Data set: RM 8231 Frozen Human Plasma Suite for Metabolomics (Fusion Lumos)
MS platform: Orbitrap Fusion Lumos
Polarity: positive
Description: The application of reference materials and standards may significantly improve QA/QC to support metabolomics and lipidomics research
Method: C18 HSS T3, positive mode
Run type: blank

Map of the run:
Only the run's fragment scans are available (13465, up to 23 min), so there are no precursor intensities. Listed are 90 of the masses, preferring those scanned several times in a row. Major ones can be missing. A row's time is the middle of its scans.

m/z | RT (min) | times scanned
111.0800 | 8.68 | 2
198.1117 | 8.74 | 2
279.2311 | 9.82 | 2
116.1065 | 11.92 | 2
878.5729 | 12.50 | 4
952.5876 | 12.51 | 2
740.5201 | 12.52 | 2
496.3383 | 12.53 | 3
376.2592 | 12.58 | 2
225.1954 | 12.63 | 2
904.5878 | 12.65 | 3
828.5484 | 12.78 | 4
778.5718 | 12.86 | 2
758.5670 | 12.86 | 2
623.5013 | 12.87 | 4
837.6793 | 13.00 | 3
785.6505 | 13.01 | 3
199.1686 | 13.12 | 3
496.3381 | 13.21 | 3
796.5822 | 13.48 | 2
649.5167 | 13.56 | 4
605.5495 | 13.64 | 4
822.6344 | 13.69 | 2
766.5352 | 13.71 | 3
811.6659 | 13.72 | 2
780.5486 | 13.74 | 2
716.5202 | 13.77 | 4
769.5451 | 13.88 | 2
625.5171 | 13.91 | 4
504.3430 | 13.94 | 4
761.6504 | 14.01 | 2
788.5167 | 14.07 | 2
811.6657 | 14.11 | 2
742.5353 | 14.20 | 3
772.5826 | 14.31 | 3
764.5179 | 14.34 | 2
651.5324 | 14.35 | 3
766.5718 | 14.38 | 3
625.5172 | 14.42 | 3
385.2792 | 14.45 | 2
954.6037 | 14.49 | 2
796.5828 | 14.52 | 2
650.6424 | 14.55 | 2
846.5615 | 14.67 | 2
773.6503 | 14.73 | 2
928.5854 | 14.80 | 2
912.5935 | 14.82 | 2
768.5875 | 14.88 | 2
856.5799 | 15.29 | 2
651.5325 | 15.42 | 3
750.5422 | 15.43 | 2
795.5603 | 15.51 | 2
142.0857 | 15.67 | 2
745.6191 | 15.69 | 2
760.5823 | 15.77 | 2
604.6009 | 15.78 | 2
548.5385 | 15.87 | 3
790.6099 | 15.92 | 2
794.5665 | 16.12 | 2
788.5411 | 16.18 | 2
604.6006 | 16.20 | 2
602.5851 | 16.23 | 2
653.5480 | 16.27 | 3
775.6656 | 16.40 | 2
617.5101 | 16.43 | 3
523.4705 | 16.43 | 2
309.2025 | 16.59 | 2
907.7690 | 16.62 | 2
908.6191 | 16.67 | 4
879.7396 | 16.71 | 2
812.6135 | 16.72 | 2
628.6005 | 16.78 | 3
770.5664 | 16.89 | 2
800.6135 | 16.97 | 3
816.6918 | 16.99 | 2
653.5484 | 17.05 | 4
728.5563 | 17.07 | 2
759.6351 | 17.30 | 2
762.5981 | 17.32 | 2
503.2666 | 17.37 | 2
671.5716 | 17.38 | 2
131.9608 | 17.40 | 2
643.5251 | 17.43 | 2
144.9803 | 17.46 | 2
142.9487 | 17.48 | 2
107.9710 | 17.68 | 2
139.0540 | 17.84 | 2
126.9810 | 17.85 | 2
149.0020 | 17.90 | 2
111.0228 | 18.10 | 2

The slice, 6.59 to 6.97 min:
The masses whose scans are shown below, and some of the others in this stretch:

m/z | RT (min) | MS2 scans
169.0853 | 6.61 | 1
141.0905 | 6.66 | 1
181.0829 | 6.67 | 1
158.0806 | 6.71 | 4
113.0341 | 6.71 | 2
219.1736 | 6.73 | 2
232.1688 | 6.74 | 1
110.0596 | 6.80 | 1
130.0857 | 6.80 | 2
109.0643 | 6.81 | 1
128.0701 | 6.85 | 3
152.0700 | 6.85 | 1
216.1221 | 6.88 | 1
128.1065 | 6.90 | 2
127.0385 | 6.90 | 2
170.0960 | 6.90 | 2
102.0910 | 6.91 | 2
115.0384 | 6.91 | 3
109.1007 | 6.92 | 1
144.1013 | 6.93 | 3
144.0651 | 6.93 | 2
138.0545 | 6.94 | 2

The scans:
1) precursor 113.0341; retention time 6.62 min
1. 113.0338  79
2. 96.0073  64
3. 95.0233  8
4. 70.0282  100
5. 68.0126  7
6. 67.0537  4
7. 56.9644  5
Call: Ion C4H5N2O2+, likely [M+H]+ of C4H4N2O2; structure open. Estimated probability 0.98. Class: Diazines.
Ranked candidates for C4H4N2O2 [M+H]+: Uracil, O=c1cc[nH]c(=O)[nH]1: 41%; other: 59%
Peak assignments: 68.0126 = C3H2NO+ loss of CH3NO; 70.0282 = C3H4NO+ loss of HNCO; 95.0233 = C4H3N2O+ loss of H2O; 96.0073 = C4H2NO2+ loss of NH3; 113.0338 = C4H5N2O2+ (precursor)

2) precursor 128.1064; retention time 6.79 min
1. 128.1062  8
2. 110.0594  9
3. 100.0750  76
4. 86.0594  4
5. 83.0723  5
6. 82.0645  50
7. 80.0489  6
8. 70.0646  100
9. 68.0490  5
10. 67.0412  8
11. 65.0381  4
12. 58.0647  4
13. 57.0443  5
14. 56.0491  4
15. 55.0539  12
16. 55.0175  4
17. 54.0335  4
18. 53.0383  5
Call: The ion is C7H14NO+. Estimated probability 0.92.
Peak assignments: 53.0383 = C4H5+ loss of C3H9NO; 54.0335 = C3H4N+ loss of C4H10O; 55.0539 = C4H7+ loss of C3H7NO; 68.0490 = C4H6N+ loss of C3H8O; 70.0646 = C4H8N+ loss of C3H6O; 80.0489 = C5H6N+; 82.0645 = C5H8N+ loss of C2H6O; 86.0594 = C4H8NO+ loss of C3H6; 100.0750 = C5H10NO+ loss of C2H4; 128.1062 = C7H14NO+ (precursor)

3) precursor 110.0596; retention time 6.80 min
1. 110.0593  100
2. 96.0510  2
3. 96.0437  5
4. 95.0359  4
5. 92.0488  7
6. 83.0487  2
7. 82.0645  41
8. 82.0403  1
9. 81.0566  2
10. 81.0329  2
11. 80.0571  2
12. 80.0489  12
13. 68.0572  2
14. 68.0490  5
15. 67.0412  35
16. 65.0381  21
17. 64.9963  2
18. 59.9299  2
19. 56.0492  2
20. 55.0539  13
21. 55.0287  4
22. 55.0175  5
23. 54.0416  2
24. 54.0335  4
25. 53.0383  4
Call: The ion is C6H8NO+. Estimated probability 1.00.
Peak assignments: 53.0383 = C4H5+ loss of C2H3NO; 54.0335 = C3H4N+ loss of C3H4O; 55.0175 = C3H3O+ loss of C3H5N; 55.0539 = C4H7+ loss of C2HNO; 56.0492 = C3H6N+ loss of C3H2O; 65.0381 = C5H5+ loss of CH3NO; 68.0490 = C4H6N+ loss of C2H2O; 80.0489 = C5H6N+ loss of CH2O; 81.0329 = C5H5O+ loss of CH3N; 82.0645 = C5H8N+ loss of CO; 83.0487 = C5H7O+ loss of HCN; 92.0488 = C6H6N+ loss of H2O; 95.0359 = C5H5NO+•; 96.0437 = C5H6NO+ loss of CH2; 110.0593 = C6H8NO+ (precursor)

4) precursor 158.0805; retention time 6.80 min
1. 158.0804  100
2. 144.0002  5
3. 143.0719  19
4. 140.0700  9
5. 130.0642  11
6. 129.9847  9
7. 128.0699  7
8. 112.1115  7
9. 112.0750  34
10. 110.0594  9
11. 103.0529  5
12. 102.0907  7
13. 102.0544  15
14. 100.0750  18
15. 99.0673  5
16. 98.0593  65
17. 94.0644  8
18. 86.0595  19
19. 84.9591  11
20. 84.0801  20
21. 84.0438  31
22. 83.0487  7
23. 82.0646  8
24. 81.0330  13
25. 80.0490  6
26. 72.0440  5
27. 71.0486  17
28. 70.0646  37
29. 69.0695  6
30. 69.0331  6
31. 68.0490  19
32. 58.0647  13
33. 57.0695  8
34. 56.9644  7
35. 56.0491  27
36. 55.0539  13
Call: Ion C7H12NO3+, likely [M+H]+ of C7H11NO3; structure open. Estimated probability 0.80.
Peak assignments: 55.0539 = C4H7+; 56.0491 = C3H6N+; 57.0695 = C4H9+; 58.0647 = C3H8N+; 68.0490 = C4H6N+ loss of C3H6O3; 69.0331 = C4H5O+ loss of C3H7NO2; 69.0695 = C5H9+ loss of C2H3NO3; 70.0646 = C4H8N+ loss of C3H4O3; 71.0486 = C4H7O+ loss of C3H5NO2; 72.0440 = C3H6NO+ loss of C4H6O2; 80.0490 = C5H6N+ loss of C2H6O3; 81.0330 = C5H5O+ loss of C2H7NO2; 82.0646 = C5H8N+ loss of C2H4O3; 83.0487 = C5H7O+ loss of C2H5NO2; 84.0438 = C4H6NO+ loss of C3H6O2; 84.0801 = C5H10N+ loss of C2H2O3; 86.0595 = C4H8NO+ loss of C3H4O2; 94.0644 = C6H8N+ loss of CH2O2 + H2O; 98.0593 = C5H8NO+ loss of C2H4O2; 100.0750 = C5H10NO+ loss of C2H2O2; 102.0544 = C4H8NO2+ loss of C3H4O; 102.0907 = C5H12NO+ loss of C2O2; 110.0594 = C6H8NO+ loss of CH4O2; 112.0750 = C6H10NO+ loss of CH2O2; 128.0699 = C6H10NO2+ loss of CH2O; 140.0700 = C7H10NO2+ loss of H2O; 158.0804 = C7H12NO3+ (precursor)

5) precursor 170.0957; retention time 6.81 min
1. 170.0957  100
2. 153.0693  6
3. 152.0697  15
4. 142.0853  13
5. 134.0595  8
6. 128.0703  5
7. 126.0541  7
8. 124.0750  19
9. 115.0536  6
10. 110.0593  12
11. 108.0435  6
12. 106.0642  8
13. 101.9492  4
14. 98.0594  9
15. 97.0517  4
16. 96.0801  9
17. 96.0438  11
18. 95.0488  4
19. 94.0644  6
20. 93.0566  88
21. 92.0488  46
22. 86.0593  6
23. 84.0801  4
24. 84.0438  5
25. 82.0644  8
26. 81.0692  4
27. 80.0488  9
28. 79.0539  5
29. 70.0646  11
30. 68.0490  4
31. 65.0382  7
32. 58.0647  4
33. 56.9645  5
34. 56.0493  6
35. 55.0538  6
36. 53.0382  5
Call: The ion is C12H12N+. Estimated probability 1.00. Class: Benzene and substituted derivatives.
Peak assignments: 53.0382 = C4H5+; 55.0538 = C4H7+; 56.0493 = C3H6N+; 65.0382 = C5H5+; 68.0490 = C4H6N+; 70.0646 = C4H8N+; 79.0539 = C6H7+ loss of C6H5N; 80.0488 = C5H6N+ loss of C7H6; 81.0692 = C6H9+ loss of C6H3N; 82.0644 = C5H8N+ loss of C7H4; 92.0488 = C6H6N+ loss of C6H6; 93.0566 = C6H7N+•; 94.0644 = C6H8N+ loss of C6H4; 106.0642 = C7H8N+ loss of C5H4; 115.0536 = C9H7+ loss of C3H5N; 153.0693 = C12H9+ loss of NH3; 170.0957 = C12H12N+ (precursor)

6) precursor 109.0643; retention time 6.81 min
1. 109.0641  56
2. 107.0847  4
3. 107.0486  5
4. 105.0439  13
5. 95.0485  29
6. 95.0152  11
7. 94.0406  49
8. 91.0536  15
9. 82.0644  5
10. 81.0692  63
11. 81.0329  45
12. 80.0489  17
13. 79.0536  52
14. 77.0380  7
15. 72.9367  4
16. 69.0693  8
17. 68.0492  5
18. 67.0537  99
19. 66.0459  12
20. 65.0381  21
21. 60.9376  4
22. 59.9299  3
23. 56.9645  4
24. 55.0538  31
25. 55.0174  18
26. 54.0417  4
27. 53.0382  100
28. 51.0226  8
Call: The ion is C7H9O+. Estimated probability 1.00.
Peak assignments: 51.0226 = C4H3+ loss of C3H6O; 53.0382 = C4H5+ loss of C3H4O; 55.0174 = C3H3O+ loss of C4H6; 55.0538 = C4H7+ loss of C3H2O; 65.0381 = C5H5+ loss of C2H4O; 67.0537 = C5H7+ loss of C2H2O; 77.0380 = C6H5+ loss of CH4O; 79.0536 = C6H7+ loss of CH2O; 81.0329 = C5H5O+ loss of C2H4; 81.0692 = C6H9+ loss of CO; 91.0536 = C7H7+ loss of H2O; 94.0406 = C6H6O+•; 95.0485 = C6H7O+ loss of CH2; 109.0641 = C7H9O+ (precursor)

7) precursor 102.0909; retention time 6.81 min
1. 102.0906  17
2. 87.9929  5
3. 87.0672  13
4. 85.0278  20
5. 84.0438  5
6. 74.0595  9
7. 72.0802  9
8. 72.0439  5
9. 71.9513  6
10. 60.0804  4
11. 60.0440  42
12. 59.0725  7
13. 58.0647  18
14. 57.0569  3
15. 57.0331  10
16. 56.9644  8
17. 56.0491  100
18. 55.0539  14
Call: The ion is C5H12NO+. Estimated probability 1.00.
Peak assignments: 55.0539 = C4H7+ loss of CH5NO; 56.0491 = C3H6N+ loss of C2H6O; 57.0331 = C3H5O+ loss of C2H7N; 58.0647 = C3H8N+ loss of C2H4O; 60.0440 = C2H6NO+ loss of C3H6; 72.0439 = C3H6NO+ loss of C2H6; 72.0802 = C4H10N+ loss of CH2O; 74.0595 = C3H8NO+ loss of C2H4; 102.0906 = C5H12NO+ (precursor)

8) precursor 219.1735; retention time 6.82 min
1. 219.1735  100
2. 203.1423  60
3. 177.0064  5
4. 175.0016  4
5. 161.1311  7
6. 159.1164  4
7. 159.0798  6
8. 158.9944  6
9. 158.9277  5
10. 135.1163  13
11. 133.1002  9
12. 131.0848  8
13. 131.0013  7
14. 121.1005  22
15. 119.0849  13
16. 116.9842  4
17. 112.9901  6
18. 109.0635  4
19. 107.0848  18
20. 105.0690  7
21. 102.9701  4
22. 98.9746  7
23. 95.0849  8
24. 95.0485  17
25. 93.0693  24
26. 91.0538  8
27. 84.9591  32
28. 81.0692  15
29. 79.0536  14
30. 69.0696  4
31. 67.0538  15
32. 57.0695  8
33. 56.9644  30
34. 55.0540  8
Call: The ion is C15H23O+. Estimated probability 1.00.
Ranked candidates for C15H24O2 [M+H-H2O]+: 3,5-Di-tert-butyl-4-hydroxybenzyl alcohol, CC(C)(C)c1cc(CO)cc(C(C)(C)C)c1O: 28%; other: 72%
Peak assignments: 55.0540 = C4H7+; 57.0695 = C4H9+; 67.0538 = C5H7+; 69.0696 = C5H9+; 79.0536 = C6H7+; 81.0692 = C6H9+; 91.0538 = C7H7+; 93.0693 = C7H9+; 95.0485 = C6H7O+; 95.0849 = C7H11+; 105.0690 = C8H9+; 107.0848 = C8H11+; 109.0635 = C7H9O+; 119.0849 = C9H11+; 121.1005 = C9H13+ loss of C6H10O; 131.0848 = C10H11+ loss of C5H12O; 133.1002 = C10H13+ loss of C5H10O; 135.1163 = C10H15+ loss of C5H8O; 159.1164 = C12H15+ loss of C3H8O; 161.1311 = C12H17+ loss of C3H6O; 203.1423 = C14H19O+ loss of CH4; 219.1735 = C15H23O+ (precursor)

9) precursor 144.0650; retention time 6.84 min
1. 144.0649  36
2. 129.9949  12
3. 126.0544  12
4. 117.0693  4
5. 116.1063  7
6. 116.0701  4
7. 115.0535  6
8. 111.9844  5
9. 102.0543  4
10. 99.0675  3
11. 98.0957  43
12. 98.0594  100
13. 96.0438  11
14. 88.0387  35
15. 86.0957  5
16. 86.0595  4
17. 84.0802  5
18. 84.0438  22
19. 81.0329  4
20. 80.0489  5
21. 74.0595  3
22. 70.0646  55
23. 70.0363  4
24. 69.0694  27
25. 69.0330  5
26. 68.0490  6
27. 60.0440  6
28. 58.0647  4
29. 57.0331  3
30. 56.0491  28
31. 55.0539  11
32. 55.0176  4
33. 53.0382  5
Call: The ion is C6H10NO3+. Estimated probability 0.95.
Peak assignments: 53.0382 = C4H5+ loss of C2H5NO3; 55.0539 = C4H7+ loss of C2H3NO3; 56.0491 = C3H6N+ loss of C3H4O3; 60.0440 = C2H6NO+ loss of C4H4O2; 68.0490 = C4H6N+ loss of C2H4O3; 69.0330 = C4H5O+ loss of C2H5NO2; 69.0694 = C5H9+ loss of CHNO3; 70.0646 = C4H8N+ loss of C2H2O3; 80.0489 = C5H6N+ loss of CH2O2 + H2O; 81.0329 = C5H5O+ loss of CH5NO2; 84.0438 = C4H6NO+ loss of C2H4O2; 86.0595 = C4H8NO+ loss of C2H2O2; 88.0387 = C3H6NO2+ loss of C3H4O; 96.0438 = C5H6NO+ loss of CH4O2; 98.0594 = C5H8NO+ loss of CH2O2; 126.0544 = C6H8NO2+ loss of H2O; 144.0649 = C6H10NO3+ (precursor)

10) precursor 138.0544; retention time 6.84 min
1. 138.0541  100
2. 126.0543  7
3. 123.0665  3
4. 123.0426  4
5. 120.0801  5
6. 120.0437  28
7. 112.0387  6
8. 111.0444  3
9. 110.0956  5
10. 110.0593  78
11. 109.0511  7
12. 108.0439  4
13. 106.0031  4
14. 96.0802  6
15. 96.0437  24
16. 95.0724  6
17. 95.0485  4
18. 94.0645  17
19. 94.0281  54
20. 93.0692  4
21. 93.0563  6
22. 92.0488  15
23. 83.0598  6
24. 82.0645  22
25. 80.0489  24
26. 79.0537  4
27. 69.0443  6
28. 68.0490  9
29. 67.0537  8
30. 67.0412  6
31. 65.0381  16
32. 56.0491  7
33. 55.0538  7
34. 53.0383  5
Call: The ion is C7H8NO2+. Estimated probability 0.99.
Peak assignments: 53.0383 = C4H5+ loss of C3H3NO2; 55.0538 = C4H7+ loss of C3HNO2; 56.0491 = C3H6N+ loss of C4H2O2; 65.0381 = C5H5+ loss of C2H3NO2; 67.0537 = C5H7+ loss of C2HNO2; 68.0490 = C4H6N+ loss of C3H2O2; 79.0537 = C6H7+ loss of CHNO2; 80.0489 = C5H6N+ loss of C2H2O2; 82.0645 = C5H8N+ loss of C2O2; 92.0488 = C6H6N+ loss of CH2O2; 94.0281 = C5H4NO+ loss of C2H4O; 94.0645 = C6H8N+ loss of CO2; 95.0485 = C6H7O+ loss of HNCO; 96.0437 = C5H6NO+ loss of C2H2O; 108.0439 = C6H6NO+ loss of CH2O; 110.0593 = C6H8NO+ loss of CO; 112.0387 = C5H6NO2+ loss of C2H2; 120.0437 = C7H6NO+ loss of H2O; 138.0541 = C7H8NO2+ (precursor)

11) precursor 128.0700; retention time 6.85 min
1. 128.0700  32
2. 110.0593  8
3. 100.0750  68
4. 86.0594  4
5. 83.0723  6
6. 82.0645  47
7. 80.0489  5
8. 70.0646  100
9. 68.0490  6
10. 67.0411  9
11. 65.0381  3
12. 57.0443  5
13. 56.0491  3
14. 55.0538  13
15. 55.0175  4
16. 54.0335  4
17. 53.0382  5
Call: The ion is C6H10NO2+. Estimated probability 0.99.
Peak assignments: 53.0382 = C4H5+ loss of C2H5NO2; 55.0538 = C4H7+ loss of C2H3NO2; 68.0490 = C4H6N+ loss of C2H4O2; 70.0646 = C4H8N+ loss of C2H2O2; 80.0489 = C5H6N+ loss of CH4O2; 82.0645 = C5H8N+ loss of CH2O2; 100.0750 = C5H10NO+ loss of CO; 110.0593 = C6H8NO+ loss of H2O; 128.0700 = C6H10NO2+ (precursor)

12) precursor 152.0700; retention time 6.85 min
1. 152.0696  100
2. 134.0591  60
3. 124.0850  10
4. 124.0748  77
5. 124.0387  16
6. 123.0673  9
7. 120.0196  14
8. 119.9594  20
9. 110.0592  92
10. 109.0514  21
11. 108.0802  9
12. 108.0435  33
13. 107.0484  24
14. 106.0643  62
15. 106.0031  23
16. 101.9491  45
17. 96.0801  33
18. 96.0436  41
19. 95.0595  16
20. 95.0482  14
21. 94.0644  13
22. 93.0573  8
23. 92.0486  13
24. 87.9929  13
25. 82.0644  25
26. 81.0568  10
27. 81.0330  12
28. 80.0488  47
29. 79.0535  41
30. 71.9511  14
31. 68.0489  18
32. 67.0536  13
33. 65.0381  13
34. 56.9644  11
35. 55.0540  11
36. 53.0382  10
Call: The ion is C8H10NO2+. Estimated probability 0.99.
Peak assignments: 53.0382 = C4H5+ loss of C4H5NO2; 55.0540 = C4H7+ loss of C4H3NO2; 65.0381 = C5H5+ loss of C3H5NO2; 67.0536 = C5H7+ loss of C3H3NO2; 68.0489 = C4H6N+ loss of C4H4O2; 79.0535 = C6H7+ loss of C2H3NO2; 80.0488 = C5H6N+ loss of C3H4O2; 81.0330 = C5H5O+ loss of C3H5NO; 82.0644 = C5H8N+ loss of C3H2O2; 92.0486 = C6H6N+ loss of C2H4O2; 94.0644 = C6H8N+ loss of C2H2O2; 95.0482 = C6H7O+ loss of C2H3NO; 96.0436 = C5H6NO+ loss of C3H4O; 96.0801 = C6H10N+ loss of C2O2; 106.0643 = C7H8N+ loss of CH2O2; 107.0484 = C7H7O+ loss of CH3NO; 108.0435 = C6H6NO+ loss of C2H4O; 108.0802 = C7H10N+ loss of CO2; 109.0514 = C6H7NO+•; 110.0592 = C6H8NO+ loss of C2H2O; 120.0196 = C7H4O2+•; 124.0387 = C6H6NO2+ loss of C2H4; 124.0748 = C7H10NO+ loss of CO; 134.0591 = C8H8NO+ loss of H2O; 152.0696 = C8H10NO2+ (precursor)

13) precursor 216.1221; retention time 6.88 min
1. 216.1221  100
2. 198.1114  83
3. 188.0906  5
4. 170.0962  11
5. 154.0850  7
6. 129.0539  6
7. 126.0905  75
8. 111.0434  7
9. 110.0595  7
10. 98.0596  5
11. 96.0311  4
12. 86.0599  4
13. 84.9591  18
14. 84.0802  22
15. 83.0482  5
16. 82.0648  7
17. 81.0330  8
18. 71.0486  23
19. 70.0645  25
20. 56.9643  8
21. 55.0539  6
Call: The ion is C10H18NO4+. Estimated probability 1.00.
Peak assignments: 55.0539 = C4H7+; 70.0645 = C4H8N+; 71.0486 = C4H7O+; 81.0330 = C5H5O+; 82.0648 = C5H8N+; 83.0482 = C5H7O+; 84.0802 = C5H10N+; 86.0599 = C4H8NO+; 98.0596 = C5H8NO+; 110.0595 = C6H8NO+; 111.0434 = C6H7O2+; 126.0905 = C7H12NO+ loss of C3H6O3; 129.0539 = C6H9O3+ loss of C4H9NO; 154.0850 = C8H12NO2+ loss of C2H6O2; 188.0906 = C8H14NO4+ loss of C2H4; 198.1114 = C10H16NO3+ loss of H2O; 216.1221 = C10H18NO4+ (precursor)

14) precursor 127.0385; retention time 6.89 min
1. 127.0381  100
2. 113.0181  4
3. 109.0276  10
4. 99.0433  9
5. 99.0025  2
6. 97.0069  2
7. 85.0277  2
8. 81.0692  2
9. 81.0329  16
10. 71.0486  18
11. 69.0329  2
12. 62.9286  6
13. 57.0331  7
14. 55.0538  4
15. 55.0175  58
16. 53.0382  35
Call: The ion is C6H7O3+. Estimated probability 0.99.
Peak assignments: 53.0382 = C4H5+ loss of C2H2O3; 55.0175 = C3H3O+ loss of C3H4O2; 55.0538 = C4H7+ loss of C2O3; 57.0331 = C3H5O+ loss of C3H2O2; 71.0486 = C4H7O+ loss of C2O2; 81.0329 = C5H5O+ loss of CH2O2; 99.0433 = C5H7O2+ loss of CO; 109.0276 = C6H5O2+ loss of H2O; 127.0381 = C6H7O3+ (precursor)

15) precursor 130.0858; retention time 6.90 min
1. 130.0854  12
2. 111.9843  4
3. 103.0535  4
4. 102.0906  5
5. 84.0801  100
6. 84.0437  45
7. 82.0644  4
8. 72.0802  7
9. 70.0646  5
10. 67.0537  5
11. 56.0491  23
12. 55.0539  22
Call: The ion is C6H12NO2+. Estimated probability 1.00.
Peak assignments: 55.0539 = C4H7+ loss of C2H5NO2; 56.0491 = C3H6N+ loss of C3H6O2; 67.0537 = C5H7+ loss of CH5NO2; 70.0646 = C4H8N+ loss of C2H4O2; 72.0802 = C4H10N+ loss of C2H2O2; 82.0644 = C5H8N+ loss of CH4O2; 84.0437 = C4H6NO+ loss of C2H6O; 84.0801 = C5H10N+ loss of CH2O2; 102.0906 = C5H12NO+ loss of CO; 130.0854 = C6H12NO2+ (precursor)

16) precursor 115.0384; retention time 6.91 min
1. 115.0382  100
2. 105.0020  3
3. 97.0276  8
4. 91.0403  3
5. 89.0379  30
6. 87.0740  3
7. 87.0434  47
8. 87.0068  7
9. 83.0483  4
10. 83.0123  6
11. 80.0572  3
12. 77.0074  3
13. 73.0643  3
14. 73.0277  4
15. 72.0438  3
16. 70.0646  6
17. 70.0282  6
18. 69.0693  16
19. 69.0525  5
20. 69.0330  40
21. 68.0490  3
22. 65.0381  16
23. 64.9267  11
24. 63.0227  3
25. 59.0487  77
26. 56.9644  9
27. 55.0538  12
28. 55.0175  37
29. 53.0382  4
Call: Ion C5H7O3+, likely [M+H]+ of C5H6O3; structure open. Estimated probability 0.94.
Ranked candidates for C5H6O3 [M+H]+: CC1=C(O)C(=O)CO1: 7%; 2-methoxy-2H-furan-5-one, COC1C=CC(=O)O1: 4%; 3-methoxy-2(5h)-furanone, COC1=CCOC1=O: 4%; 4-Methoxy-2(5H)-furanone, COC1=CC(=O)OC1: 4%; other: 81%
Peak assignments: 53.0382 = C4H5+ loss of CH2O3; 55.0175 = C3H3O+ loss of C2H4O2; 59.0487 = C3H7O+ loss of C2O2; 69.0330 = C4H5O+ loss of CH2O2; 73.0277 = C3H5O2+ loss of C2H2O; 83.0123 = C4H3O2+ loss of CH4O; 87.0068 = C3H3O3+ loss of C2H4; 87.0434 = C4H7O2+ loss of CO; 97.0276 = C5H5O2+ loss of H2O; 115.0382 = C5H7O3+ (precursor)

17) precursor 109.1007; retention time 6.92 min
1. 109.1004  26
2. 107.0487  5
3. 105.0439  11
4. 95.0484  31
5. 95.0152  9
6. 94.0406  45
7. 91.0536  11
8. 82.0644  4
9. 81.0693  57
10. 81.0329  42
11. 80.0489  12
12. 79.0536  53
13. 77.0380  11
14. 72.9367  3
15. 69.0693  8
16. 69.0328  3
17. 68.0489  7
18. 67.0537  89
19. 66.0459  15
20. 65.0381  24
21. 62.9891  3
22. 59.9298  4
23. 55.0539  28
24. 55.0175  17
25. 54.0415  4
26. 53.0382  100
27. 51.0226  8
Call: The ion is C8H13+. May be an in-source fragment. Estimated probability 0.99.
Peak assignments: 51.0226 = C4H3+ loss of C4H10; 53.0382 = C4H5+ loss of C4H8; 55.0539 = C4H7+ loss of C4H6; 65.0381 = C5H5+ loss of C3H8; 67.0537 = C5H7+ loss of C3H6; 69.0693 = C5H9+ loss of C3H4; 79.0536 = C6H7+ loss of C2H6; 81.0693 = C6H9+ loss of C2H4; 109.1004 = C8H13+ (precursor)

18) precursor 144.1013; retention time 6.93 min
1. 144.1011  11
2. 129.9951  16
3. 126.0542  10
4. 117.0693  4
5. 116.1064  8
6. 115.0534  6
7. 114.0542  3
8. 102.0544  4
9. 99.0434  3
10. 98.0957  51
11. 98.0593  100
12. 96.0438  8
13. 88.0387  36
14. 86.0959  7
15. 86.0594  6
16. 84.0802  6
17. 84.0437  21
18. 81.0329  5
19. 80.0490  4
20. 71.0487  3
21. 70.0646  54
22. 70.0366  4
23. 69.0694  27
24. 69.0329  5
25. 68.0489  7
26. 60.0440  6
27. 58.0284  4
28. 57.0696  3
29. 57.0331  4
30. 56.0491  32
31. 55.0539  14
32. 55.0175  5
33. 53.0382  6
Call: The ion is C7H14NO2+. Estimated probability 0.99.
Peak assignments: 53.0382 = C4H5+ loss of C3H9NO2; 55.0175 = C3H3O+ loss of C4H11NO; 55.0539 = C4H7+ loss of C3H7NO2; 56.0491 = C3H6N+ loss of C4H8O2; 60.0440 = C2H6NO+ loss of C5H8O; 68.0489 = C4H6N+ loss of C3H8O2; 69.0329 = C4H5O+ loss of C3H9NO; 69.0694 = C5H9+ loss of C2H5NO2; 70.0646 = C4H8N+ loss of C3H6O2; 81.0329 = C5H5O+; 84.0437 = C4H6NO+ loss of C3H8O; 84.0802 = C5H10N+ loss of C2H4O2; 86.0594 = C4H8NO+ loss of C3H6O; 86.0959 = C5H12N+ loss of C2H2O2; 88.0387 = C3H6NO2+ loss of C4H8; 96.0438 = C5H6NO+; 98.0593 = C5H8NO+ loss of C2H6O; 98.0957 = C6H12N+ loss of CH2O2; 116.1064 = C6H14NO+ loss of CO; 144.1011 = C7H14NO2+ (precursor)

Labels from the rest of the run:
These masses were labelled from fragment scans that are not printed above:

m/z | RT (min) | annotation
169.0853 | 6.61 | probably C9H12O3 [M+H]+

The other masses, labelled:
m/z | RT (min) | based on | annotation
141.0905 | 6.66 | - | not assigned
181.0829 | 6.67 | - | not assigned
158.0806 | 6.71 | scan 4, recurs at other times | probably C7H11NO3 [M+H]+ (perhaps background, or a peak's tail)
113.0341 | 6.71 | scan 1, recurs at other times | probably C4H4N2O2 [M+H]+ (perhaps background, or a peak's tail)
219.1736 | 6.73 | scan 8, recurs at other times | C15H23O+ (perhaps background, or a peak's tail)
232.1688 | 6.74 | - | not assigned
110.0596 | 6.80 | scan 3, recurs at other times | C6H8NO+ (perhaps background, or a peak's tail)
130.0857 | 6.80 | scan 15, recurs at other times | C6H12NO2+ (perhaps background, or a peak's tail)
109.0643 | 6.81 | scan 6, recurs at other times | C7H9O+ (perhaps background, or a peak's tail)
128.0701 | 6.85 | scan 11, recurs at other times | C6H10NO2+ (perhaps background, or a peak's tail)
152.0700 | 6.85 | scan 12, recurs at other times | C8H10NO2+ (perhaps background, or a peak's tail)
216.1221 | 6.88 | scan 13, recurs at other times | C10H18NO4+ (perhaps background, or a peak's tail)
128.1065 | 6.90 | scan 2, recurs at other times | C7H14NO+ (perhaps background, or a peak's tail)
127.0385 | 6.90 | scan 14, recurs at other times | C6H7O3+ (perhaps background, or a peak's tail)
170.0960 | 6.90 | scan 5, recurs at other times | C12H12N+ (perhaps background, or a peak's tail)
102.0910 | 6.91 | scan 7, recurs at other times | C5H12NO+ (perhaps background, or a peak's tail)
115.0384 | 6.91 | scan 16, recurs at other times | probably C5H6O3 [M+H]+ (perhaps background, or a peak's tail)
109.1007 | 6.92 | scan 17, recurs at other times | C8H13+ (perhaps background, or a peak's tail)
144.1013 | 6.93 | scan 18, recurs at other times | C7H14NO2+ (perhaps background, or a peak's tail)
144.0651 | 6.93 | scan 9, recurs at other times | C6H10NO3+ (perhaps background, or a peak's tail)
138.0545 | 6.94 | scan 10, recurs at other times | C7H8NO2+ (perhaps background, or a peak's tail)